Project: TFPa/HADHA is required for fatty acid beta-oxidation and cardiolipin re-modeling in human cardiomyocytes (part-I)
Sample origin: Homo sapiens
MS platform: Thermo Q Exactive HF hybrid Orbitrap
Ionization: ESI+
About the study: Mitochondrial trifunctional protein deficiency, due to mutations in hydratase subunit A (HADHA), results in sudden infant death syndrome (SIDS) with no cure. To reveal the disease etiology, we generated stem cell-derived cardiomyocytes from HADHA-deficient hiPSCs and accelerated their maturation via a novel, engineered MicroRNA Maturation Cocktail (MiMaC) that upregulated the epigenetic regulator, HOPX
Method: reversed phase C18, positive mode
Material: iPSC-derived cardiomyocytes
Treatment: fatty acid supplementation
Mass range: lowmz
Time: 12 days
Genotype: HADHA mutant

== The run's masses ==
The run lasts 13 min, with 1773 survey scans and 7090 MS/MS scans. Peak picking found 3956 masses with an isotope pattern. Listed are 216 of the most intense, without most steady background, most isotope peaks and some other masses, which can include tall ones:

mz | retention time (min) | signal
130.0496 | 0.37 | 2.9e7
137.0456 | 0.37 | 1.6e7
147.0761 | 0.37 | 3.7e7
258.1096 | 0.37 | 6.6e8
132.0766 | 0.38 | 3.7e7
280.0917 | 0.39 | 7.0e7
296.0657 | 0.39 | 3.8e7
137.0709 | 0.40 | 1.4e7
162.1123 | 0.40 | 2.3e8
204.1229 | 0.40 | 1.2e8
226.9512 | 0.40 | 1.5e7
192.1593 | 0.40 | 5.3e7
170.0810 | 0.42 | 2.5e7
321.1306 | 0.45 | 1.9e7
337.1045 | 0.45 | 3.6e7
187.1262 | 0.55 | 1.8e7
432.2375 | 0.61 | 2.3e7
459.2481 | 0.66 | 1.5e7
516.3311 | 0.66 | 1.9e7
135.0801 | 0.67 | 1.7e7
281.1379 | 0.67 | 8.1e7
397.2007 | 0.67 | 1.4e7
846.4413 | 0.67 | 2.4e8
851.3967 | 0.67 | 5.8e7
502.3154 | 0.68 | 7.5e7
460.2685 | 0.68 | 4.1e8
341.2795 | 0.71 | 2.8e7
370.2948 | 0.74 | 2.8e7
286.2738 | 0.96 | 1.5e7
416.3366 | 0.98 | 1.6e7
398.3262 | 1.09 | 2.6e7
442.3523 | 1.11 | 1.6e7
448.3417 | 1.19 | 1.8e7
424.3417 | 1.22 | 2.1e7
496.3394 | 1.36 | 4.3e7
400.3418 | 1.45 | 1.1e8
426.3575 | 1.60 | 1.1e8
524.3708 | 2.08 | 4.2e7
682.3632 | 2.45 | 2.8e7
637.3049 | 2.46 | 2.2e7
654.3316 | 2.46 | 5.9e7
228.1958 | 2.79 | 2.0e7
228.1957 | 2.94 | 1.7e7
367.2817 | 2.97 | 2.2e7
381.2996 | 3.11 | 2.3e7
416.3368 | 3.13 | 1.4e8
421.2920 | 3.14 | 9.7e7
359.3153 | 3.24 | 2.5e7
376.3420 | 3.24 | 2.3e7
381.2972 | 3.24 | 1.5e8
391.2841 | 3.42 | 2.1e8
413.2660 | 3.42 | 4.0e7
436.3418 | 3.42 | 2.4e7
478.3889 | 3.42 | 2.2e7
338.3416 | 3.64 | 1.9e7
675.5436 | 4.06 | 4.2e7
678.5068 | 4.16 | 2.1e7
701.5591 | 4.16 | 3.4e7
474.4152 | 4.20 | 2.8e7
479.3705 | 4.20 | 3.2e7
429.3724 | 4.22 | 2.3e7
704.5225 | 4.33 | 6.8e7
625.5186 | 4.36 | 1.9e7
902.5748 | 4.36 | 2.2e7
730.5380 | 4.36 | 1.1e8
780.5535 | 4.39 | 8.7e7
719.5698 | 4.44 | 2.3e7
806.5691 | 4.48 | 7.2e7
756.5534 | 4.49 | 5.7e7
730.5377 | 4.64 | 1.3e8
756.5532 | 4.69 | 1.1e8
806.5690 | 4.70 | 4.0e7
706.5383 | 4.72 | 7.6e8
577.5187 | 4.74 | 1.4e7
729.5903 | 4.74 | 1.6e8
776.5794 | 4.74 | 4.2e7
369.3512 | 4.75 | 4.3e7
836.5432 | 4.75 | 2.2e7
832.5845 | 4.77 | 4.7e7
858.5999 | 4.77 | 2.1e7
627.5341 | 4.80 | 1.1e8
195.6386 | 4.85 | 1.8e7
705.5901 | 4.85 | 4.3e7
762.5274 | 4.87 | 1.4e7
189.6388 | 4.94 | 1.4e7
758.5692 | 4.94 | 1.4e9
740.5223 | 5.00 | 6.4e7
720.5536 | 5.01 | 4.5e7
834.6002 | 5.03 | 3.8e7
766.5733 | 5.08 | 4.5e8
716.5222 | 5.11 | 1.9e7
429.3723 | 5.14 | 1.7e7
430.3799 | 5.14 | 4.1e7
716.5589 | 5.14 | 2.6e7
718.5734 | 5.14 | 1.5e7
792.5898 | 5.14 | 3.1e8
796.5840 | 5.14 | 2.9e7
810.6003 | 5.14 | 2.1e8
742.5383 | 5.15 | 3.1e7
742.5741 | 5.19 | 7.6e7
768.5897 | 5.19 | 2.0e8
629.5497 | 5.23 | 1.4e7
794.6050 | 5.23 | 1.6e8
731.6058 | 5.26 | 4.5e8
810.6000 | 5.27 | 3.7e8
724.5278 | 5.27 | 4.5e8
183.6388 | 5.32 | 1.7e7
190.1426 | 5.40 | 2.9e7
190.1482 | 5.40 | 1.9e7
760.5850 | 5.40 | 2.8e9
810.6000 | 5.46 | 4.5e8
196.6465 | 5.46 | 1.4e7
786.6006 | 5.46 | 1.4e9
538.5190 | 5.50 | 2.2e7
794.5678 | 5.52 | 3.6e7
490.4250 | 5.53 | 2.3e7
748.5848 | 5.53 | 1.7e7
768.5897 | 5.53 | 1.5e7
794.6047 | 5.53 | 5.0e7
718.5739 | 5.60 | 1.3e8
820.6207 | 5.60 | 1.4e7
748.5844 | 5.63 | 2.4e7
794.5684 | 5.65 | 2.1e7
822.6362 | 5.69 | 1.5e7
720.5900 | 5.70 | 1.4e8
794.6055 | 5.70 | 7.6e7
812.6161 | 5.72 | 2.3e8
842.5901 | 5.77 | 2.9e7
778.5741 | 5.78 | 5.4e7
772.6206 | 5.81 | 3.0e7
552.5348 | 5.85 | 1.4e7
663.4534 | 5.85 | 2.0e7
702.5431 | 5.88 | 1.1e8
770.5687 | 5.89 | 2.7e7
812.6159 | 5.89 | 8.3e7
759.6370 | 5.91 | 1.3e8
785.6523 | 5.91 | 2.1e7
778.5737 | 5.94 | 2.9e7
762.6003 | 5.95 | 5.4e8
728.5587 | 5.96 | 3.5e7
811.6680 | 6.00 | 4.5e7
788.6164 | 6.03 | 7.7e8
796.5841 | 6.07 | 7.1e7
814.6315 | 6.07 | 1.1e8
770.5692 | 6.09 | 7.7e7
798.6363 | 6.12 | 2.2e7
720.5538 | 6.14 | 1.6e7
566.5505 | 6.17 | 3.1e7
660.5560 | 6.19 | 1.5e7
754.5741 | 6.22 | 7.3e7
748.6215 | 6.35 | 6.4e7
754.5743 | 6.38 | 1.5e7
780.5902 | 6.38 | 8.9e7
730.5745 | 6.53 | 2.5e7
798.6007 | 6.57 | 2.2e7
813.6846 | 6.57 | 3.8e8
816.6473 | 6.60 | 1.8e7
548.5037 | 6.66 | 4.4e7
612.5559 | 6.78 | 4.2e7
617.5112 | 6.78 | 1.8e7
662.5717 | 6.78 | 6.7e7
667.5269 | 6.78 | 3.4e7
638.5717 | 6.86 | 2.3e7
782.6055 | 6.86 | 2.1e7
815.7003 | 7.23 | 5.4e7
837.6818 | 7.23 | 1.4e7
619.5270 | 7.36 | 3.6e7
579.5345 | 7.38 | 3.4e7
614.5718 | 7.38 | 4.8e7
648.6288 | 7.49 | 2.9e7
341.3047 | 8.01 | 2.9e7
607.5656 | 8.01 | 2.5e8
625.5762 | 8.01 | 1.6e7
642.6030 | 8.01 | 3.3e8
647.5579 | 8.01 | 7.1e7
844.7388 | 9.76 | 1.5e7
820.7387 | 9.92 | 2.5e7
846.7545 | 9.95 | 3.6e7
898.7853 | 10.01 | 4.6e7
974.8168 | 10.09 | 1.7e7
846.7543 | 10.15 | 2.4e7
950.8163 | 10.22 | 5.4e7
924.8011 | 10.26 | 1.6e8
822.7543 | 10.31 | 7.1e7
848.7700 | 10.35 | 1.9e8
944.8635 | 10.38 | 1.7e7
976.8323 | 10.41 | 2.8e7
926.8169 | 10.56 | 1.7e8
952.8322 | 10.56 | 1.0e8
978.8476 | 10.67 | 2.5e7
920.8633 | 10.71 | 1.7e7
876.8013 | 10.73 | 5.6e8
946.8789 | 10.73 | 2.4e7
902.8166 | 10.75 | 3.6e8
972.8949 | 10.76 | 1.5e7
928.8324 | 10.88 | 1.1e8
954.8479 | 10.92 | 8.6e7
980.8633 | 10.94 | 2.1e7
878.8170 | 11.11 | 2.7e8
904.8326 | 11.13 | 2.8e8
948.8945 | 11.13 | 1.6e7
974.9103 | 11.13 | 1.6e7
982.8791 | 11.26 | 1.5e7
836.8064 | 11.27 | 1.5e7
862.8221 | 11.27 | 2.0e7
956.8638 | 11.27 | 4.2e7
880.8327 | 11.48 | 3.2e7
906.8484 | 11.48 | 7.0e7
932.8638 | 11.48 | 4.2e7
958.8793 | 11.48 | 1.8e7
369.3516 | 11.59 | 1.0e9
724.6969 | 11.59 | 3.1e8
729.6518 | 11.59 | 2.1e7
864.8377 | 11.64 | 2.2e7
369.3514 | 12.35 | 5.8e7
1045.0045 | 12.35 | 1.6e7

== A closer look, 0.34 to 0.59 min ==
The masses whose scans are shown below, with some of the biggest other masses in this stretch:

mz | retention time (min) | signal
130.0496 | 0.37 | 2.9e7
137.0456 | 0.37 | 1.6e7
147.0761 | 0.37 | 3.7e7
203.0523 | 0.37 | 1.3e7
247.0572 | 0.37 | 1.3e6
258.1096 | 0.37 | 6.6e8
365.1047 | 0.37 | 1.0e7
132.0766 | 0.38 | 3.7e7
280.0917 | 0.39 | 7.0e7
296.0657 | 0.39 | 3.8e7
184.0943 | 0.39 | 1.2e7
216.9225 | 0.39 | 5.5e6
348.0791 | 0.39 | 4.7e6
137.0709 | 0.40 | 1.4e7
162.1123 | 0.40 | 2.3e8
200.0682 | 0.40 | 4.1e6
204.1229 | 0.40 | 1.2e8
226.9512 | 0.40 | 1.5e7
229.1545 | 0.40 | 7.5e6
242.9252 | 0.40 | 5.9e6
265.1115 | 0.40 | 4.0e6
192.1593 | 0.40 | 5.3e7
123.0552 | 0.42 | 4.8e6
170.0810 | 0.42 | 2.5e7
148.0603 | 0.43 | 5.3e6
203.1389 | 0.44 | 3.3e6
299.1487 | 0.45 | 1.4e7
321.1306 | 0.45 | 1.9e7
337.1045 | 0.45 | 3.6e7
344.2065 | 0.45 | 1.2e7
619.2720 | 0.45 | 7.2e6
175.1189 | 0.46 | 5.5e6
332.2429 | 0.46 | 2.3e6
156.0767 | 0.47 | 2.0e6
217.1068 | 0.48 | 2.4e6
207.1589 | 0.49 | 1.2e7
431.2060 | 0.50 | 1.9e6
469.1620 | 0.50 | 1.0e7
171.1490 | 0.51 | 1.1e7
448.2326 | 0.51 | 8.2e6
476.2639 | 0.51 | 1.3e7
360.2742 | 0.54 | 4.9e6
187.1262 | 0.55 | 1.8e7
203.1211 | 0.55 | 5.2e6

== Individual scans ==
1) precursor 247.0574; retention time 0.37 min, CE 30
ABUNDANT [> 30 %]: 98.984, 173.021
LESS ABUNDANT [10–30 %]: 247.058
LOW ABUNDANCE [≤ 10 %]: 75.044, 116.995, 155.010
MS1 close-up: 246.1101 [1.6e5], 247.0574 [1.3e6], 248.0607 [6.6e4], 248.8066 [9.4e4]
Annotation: Fragments: 173.021 C3H10O6P+, 98.984 H4O4P+. [M+H]+ of C6H15O8P, probably glycero-3-phospho-(1'-glycerol), O=P(O)(OCC(O)CO)OCC(O)CO.
Candidates for C6H15O8P [M+H]+, with the chance of each: glycero-3-phospho-(1'-glycerol), O=P(O)(OCC(O)CO)OCC(O)CO: 72%; O=P(O)(OCC(O)CO)OC(CO)CO: 4%; not listed: 24%

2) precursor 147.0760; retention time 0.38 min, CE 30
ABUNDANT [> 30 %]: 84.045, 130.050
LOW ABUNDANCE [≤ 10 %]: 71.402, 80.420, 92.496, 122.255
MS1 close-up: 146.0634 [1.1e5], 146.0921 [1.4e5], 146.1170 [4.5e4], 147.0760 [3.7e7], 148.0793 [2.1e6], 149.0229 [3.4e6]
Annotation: Losses from the precursor: NH3 to 130.050. Assigned product ions: 130.050 C5H8NO3+, 84.045 C4H6NO+. [M+H]+ of C5H10N2O3, probably Glutamine, NC(=O)CCC(N)C(=O)O.
Candidates for C5H10N2O3 [M+H]+, with the chance of each: Glutamine, NC(=O)CCC(N)C(=O)O: 89%; not listed: 11%

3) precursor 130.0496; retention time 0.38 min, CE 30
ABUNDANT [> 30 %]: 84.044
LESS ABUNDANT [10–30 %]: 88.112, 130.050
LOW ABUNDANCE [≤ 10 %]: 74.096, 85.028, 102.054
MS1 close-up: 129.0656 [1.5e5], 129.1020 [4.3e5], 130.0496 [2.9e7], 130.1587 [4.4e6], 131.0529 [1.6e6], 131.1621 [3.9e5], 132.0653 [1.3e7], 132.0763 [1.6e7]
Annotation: Elutes with scan 2, and the two masses fit one molecule, C5H10N2O3, as [M+H]+ there and [M+H-NH3]+ here. So this ion is probably C5H8NO3+.

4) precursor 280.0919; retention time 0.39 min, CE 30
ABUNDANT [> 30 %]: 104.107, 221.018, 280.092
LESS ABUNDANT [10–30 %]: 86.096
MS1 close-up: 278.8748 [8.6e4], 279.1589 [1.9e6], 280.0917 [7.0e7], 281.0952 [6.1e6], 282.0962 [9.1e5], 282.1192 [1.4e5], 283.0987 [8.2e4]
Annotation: Assigned product ions: 221.018 C5H11NaO6P+, 104.107 C5H14NO+. C8H20NO6P, seen as [M+Na]+; assigned to Glycero-3-phosphocholine, C[N+](C)(C)CCOP(=O)([O-])OCC(O)CO. Class: Glycerophospholipids.
Candidates for C8H20NO6P [M+Na]+, with the chance of each: Glycero-3-phosphocholine, C[N+](C)(C)CCOP(=O)([O-])OCC(O)CO: 98%; not listed: 2%

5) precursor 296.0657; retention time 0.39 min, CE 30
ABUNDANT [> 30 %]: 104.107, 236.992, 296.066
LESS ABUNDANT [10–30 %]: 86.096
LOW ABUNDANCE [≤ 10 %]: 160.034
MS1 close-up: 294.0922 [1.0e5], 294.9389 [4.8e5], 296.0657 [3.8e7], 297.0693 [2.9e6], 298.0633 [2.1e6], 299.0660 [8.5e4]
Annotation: Elutes with scan 4, and together they fit one molecule, C8H20NO6P, as [M+Na]+ there and [M+K]+ here. Losses from the precursor: C3H9N to 236.992. Assigned ions: 236.992 C5H11KO6P+, 104.107 C5H14NO+, 86.096 C5H12N+. [M+K]+ of C8H20NO6P, probably Glycero-3-phosphocholine, C[N+](C)(C)CCOP(=O)([O-])OCC(O)CO. Class: Glycerophospholipids.
Candidates for C8H20NO6P [M+K]+, with the chance of each: Glycero-3-phosphocholine, C[N+](C)(C)CCOP(=O)([O-])OCC(O)CO: 87%; not listed: 13%

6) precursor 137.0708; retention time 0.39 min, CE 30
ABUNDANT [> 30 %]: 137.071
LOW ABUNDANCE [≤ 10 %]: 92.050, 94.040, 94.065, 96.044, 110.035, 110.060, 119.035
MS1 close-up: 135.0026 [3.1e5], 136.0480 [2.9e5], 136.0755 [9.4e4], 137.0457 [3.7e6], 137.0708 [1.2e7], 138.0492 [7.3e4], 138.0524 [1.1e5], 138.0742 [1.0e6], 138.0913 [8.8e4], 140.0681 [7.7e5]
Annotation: Peaks explained: 110.060 C6H8NO+, 94.065 C6H8N+. Ion formula C7H9N2O+; adduct and structure open. Class: Pyridines and derivatives.

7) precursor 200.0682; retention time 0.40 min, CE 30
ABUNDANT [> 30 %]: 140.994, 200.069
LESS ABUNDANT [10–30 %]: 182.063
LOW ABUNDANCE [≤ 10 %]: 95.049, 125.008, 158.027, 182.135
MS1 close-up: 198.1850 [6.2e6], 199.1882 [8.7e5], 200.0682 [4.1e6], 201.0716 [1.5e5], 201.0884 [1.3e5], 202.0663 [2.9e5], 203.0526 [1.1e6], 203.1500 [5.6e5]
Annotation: Losses from the precursor: C3H9N to 140.994. [M+K]+ of C7H15NO3, probably Carnitine, C[N+](C)(C)CC(O)CC(=O)O. Class: Organonitrogen compounds. Another ion of the same compound would help confirm this.

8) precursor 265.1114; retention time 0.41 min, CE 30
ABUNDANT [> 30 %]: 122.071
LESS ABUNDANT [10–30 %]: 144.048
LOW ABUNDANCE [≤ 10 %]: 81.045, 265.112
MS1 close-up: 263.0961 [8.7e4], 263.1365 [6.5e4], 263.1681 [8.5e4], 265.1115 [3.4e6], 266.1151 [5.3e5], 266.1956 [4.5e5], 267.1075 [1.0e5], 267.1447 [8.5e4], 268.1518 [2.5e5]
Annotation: Ion formula C12H17N4OS+; adduct and structure open. Class: Diazines.

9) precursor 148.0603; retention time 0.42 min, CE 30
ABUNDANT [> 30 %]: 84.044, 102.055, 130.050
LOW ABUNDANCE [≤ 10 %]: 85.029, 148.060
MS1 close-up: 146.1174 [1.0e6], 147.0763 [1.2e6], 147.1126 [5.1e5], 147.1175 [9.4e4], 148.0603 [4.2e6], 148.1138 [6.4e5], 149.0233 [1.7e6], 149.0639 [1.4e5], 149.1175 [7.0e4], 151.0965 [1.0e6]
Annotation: C5H9NO4, seen as [M+H]+; assigned to glutamic acid, NC(CCC(=O)O)C(=O)O. Class: Carboxylic acids and derivatives.
Candidates for C5H9NO4 [M+H]+, with the chance of each: glutamic acid, NC(CCC(=O)O)C(=O)O: 94%; not listed: 6%

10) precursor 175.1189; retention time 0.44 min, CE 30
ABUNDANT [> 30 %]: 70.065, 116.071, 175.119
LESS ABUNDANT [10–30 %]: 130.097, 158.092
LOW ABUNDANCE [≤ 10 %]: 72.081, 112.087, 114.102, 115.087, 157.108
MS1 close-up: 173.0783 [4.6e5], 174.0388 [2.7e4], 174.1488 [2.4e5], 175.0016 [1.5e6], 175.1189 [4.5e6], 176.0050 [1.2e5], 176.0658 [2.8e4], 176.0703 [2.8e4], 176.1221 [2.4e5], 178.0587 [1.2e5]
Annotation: The precursor loses H3N (ammonia) to 158.092. Level 2: Arginine | C6H14N4O2 | [M+H]+ | N(CCCC(N)C(=O)O)=C(N)N. (Carboxylic acids and derivatives)

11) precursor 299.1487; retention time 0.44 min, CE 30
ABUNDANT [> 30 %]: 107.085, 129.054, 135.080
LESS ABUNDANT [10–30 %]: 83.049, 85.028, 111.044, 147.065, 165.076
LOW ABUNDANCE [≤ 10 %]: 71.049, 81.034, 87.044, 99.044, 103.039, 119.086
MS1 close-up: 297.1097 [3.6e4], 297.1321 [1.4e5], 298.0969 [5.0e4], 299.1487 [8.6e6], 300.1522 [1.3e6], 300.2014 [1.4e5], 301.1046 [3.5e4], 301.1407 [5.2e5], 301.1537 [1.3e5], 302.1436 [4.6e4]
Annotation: Fragment formulas: 147.065 C6H11O4+, 135.080 C9H11O+, 129.054 C6H9O3+, 111.044 C6H7O2+, 107.085 C8H11+, 83.049 C5H7O+. Ion C15H23O6+, likely [M+H]+ of C15H22O6; structure open.
Candidates for C15H22O6 [M+H]+, with the chance of each: Cc1ccc(C2OCC(O)C(C(O)C(O)CO)O2)cc1C: 17%; Cc1ccc(C2OC(CO)C(O)C(C(O)CO)O2)cc1C: 8%; Cc1ccc(C2OCC(O)C(C(O)C(O)CO)O2)c(C)c1: 6%; not listed: 69%

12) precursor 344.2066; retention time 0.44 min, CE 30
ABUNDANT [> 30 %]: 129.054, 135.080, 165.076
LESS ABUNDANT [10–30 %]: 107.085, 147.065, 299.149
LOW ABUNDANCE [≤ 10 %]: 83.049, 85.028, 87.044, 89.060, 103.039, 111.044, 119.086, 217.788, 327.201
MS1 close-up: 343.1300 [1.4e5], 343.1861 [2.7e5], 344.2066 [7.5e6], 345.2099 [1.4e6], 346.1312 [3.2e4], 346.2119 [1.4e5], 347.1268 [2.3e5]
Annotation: Tentative composition C17H30NO6+.

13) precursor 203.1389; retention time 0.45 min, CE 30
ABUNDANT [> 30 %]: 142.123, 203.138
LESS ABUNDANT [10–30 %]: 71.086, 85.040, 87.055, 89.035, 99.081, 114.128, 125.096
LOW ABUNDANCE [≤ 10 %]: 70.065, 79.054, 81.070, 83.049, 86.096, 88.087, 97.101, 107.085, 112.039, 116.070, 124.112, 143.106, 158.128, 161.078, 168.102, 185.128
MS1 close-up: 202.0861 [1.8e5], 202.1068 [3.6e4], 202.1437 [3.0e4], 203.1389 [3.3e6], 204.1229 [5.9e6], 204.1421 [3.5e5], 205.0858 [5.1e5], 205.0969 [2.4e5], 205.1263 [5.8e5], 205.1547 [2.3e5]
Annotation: Assigned ions: 142.123 C8H16NO+, 125.096 C8H13O+, 114.128 C7H16N+, 99.081 C6H11O+, 89.035 C2H5N2O2+, 87.055 C3H7N2O+. Ion formula C9H19N2O3+; adduct and structure open.

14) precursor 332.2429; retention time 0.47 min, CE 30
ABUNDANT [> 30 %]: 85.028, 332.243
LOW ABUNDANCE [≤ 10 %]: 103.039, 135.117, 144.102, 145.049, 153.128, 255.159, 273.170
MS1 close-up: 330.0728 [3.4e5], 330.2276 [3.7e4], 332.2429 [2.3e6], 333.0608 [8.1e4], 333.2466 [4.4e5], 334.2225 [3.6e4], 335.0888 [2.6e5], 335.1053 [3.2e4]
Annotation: Fragment formulas: 255.159 C14H23O4+, 145.049 C6H9O4+, 85.028 C4H5O2+. CAR 10:0;O, C17H33NO5, [M+H]+; acylcarnitine by its class-specific fragments.

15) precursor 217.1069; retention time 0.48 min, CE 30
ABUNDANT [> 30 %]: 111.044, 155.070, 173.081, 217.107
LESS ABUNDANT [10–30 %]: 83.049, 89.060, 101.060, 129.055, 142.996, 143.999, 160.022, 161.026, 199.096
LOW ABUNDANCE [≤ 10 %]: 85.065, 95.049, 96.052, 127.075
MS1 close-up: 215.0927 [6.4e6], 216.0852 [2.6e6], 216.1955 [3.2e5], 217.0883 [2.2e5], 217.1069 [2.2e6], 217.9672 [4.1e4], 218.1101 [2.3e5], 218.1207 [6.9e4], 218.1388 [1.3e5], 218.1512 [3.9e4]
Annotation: Losses from the precursor: H2O to 199.096. Peaks explained: 173.081 C8H13O4+, 155.070 C8H11O3+, 129.055 C6H9O3+, 111.044 C6H7O2+, 101.060 C5H9O2+, 89.060 C4H9O2+. [M+H]+ of C10H16O5; best candidate, uncertain: Lactone G (AA-DEG), O=C1CCCCC(=O)OCCOCCO1.
Candidates for C10H16O5 [M+H]+, with the chance of each: Lactone G (AA-DEG), O=C1CCCCC(=O)OCCOCCO1: 60%; not listed: 40%

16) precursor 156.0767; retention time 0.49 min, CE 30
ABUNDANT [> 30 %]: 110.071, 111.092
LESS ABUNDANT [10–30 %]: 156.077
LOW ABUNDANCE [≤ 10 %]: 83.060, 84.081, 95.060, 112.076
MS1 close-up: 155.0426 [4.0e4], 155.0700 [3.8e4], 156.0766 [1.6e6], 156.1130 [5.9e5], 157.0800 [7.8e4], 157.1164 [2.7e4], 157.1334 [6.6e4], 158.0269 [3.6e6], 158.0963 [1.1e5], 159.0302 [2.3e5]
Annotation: C6H9N3O2, seen as [M+H]+; assigned to histidine, NC(Cc1c[nH]cn1)C(=O)O. Class: Carboxylic acids and derivatives.
Candidates for C6H9N3O2 [M+H]+, with the chance of each: histidine, NC(Cc1c[nH]cn1)C(=O)O: 91%; not listed: 9%

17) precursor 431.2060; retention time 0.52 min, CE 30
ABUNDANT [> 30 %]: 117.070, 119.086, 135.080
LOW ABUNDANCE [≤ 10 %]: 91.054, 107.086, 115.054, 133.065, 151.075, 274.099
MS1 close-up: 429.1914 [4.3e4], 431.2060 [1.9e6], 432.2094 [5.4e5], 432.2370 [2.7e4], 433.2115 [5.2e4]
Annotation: Assigned ions: 135.080 C9H11O+, 133.065 C9H9O+, 119.086 C9H11+, 117.070 C9H9+. Tentative composition C24H31O7+.

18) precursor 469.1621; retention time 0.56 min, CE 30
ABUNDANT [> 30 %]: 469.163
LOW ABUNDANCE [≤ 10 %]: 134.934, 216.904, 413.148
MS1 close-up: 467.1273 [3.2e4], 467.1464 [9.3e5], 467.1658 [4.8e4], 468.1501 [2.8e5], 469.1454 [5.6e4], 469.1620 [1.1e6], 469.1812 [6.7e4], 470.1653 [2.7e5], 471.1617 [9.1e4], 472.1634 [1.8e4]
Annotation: Comes out with scan 17, and together they fit one molecule, C24H30O7, as [M+H]+ there and [M+K]+ here. The ion is then C24H30KO7+.

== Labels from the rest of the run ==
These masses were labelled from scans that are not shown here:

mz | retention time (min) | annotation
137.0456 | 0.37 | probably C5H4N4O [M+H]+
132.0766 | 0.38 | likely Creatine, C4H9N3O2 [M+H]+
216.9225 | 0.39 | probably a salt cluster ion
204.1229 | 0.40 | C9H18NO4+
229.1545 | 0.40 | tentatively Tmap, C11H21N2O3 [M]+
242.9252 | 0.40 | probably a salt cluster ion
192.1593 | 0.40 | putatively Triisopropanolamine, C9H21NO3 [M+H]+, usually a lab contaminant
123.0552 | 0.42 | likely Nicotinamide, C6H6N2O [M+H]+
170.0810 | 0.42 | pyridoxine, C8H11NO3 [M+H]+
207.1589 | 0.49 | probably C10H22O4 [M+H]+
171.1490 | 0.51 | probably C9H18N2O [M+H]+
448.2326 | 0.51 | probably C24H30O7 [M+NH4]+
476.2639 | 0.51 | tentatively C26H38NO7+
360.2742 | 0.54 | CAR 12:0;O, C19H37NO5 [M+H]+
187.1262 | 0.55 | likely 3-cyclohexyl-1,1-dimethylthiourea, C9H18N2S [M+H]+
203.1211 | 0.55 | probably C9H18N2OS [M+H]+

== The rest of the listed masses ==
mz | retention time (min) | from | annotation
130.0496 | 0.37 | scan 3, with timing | probably [M+H-NH3]+ of the molecule that gives 147.0761 (likely Glutamine)
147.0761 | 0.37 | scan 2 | likely Glutamine, C5H10N2O3 [M+H]+
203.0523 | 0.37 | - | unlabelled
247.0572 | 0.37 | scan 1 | likely glycero-3-phospho-(1'-glycerol), C6H15O8P [M+H]+
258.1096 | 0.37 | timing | probably [M+H]+ of the molecule that gives 280.0917 (Glycero-3-phosphocholine)
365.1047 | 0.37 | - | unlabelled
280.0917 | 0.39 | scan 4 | Glycero-3-phosphocholine, C8H20NO6P [M+Na]+
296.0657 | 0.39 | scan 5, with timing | probably [M+K]+ of the molecule that gives 280.0917 (Glycero-3-phosphocholine)
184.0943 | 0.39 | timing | probably [M+Na]+ of the molecule that gives 200.0682 (likely Carnitine)
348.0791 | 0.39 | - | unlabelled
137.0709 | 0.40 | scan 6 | C7H9N2O+
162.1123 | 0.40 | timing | probably [M+H]+ of the molecule that gives 200.0682 (likely Carnitine)
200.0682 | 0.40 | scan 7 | likely Carnitine, C7H15NO3 [M+K]+
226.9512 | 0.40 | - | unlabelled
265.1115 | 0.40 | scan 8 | C12H17N4OS+
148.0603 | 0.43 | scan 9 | glutamic acid, C5H9NO4 [M+H]+
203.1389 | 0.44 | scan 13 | C9H19N2O3+
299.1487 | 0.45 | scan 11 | probably C15H22O6 [M+H]+
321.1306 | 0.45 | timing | probably [M+Na]+ of the molecule that gives 299.1487 (C15H22O6)
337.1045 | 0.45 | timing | probably [M+K]+ of the molecule that gives 299.1487 (C15H22O6)
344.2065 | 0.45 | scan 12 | tentatively C17H30NO6+
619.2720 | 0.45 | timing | probably [2M+Na]+ of the molecule that gives 299.1487 (C15H22O6)
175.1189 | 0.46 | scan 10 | putatively Arginine, C6H14N4O2 [M+H]+
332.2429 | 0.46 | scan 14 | CAR 10:0;O, C17H33NO5 [M+H]+
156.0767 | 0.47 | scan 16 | histidine, C6H9N3O2 [M+H]+
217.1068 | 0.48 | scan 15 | tentatively Lactone G (AA-DEG), C10H16O5 [M+H]+, usually a lab contaminant
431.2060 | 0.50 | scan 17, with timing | probably [M+H]+ of the molecule that gives 448.2326 (C24H30O7)
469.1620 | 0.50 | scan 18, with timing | probably [M+K]+ of the molecule that gives 448.2326 (C24H30O7)

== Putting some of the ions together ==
- At 0.37 min, 2 masses probably come from one molecule, likely Glutamine (C5H10N2O3): 147.0761 [M+H]+ and 130.0496 [M+H-NH3]+.
- At 0.39 min, 3 masses probably come from one molecule, Glycero-3-phosphocholine (C8H20NO6P): 280.0917 [M+Na]+, 258.1096 [M+H]+ and 296.0657 [M+K]+.
- At 0.40 min, 3 masses probably come from one molecule, likely Carnitine (C7H15NO3): 200.0682 [M+K]+, 162.1123 [M+H]+ and 184.0943 [M+Na]+.
- At 0.45 min, 4 masses probably come from one molecule, C15H22O6: 299.1487 [M+H]+, 321.1306 [M+Na]+, 337.1045 [M+K]+ and 619.2720 [2M+Na]+.
- At 0.51 min, 3 masses probably come from one molecule, C24H30O7: 448.2326 [M+NH4]+, 431.2060 [M+H]+ and 469.1620 [M+K]+.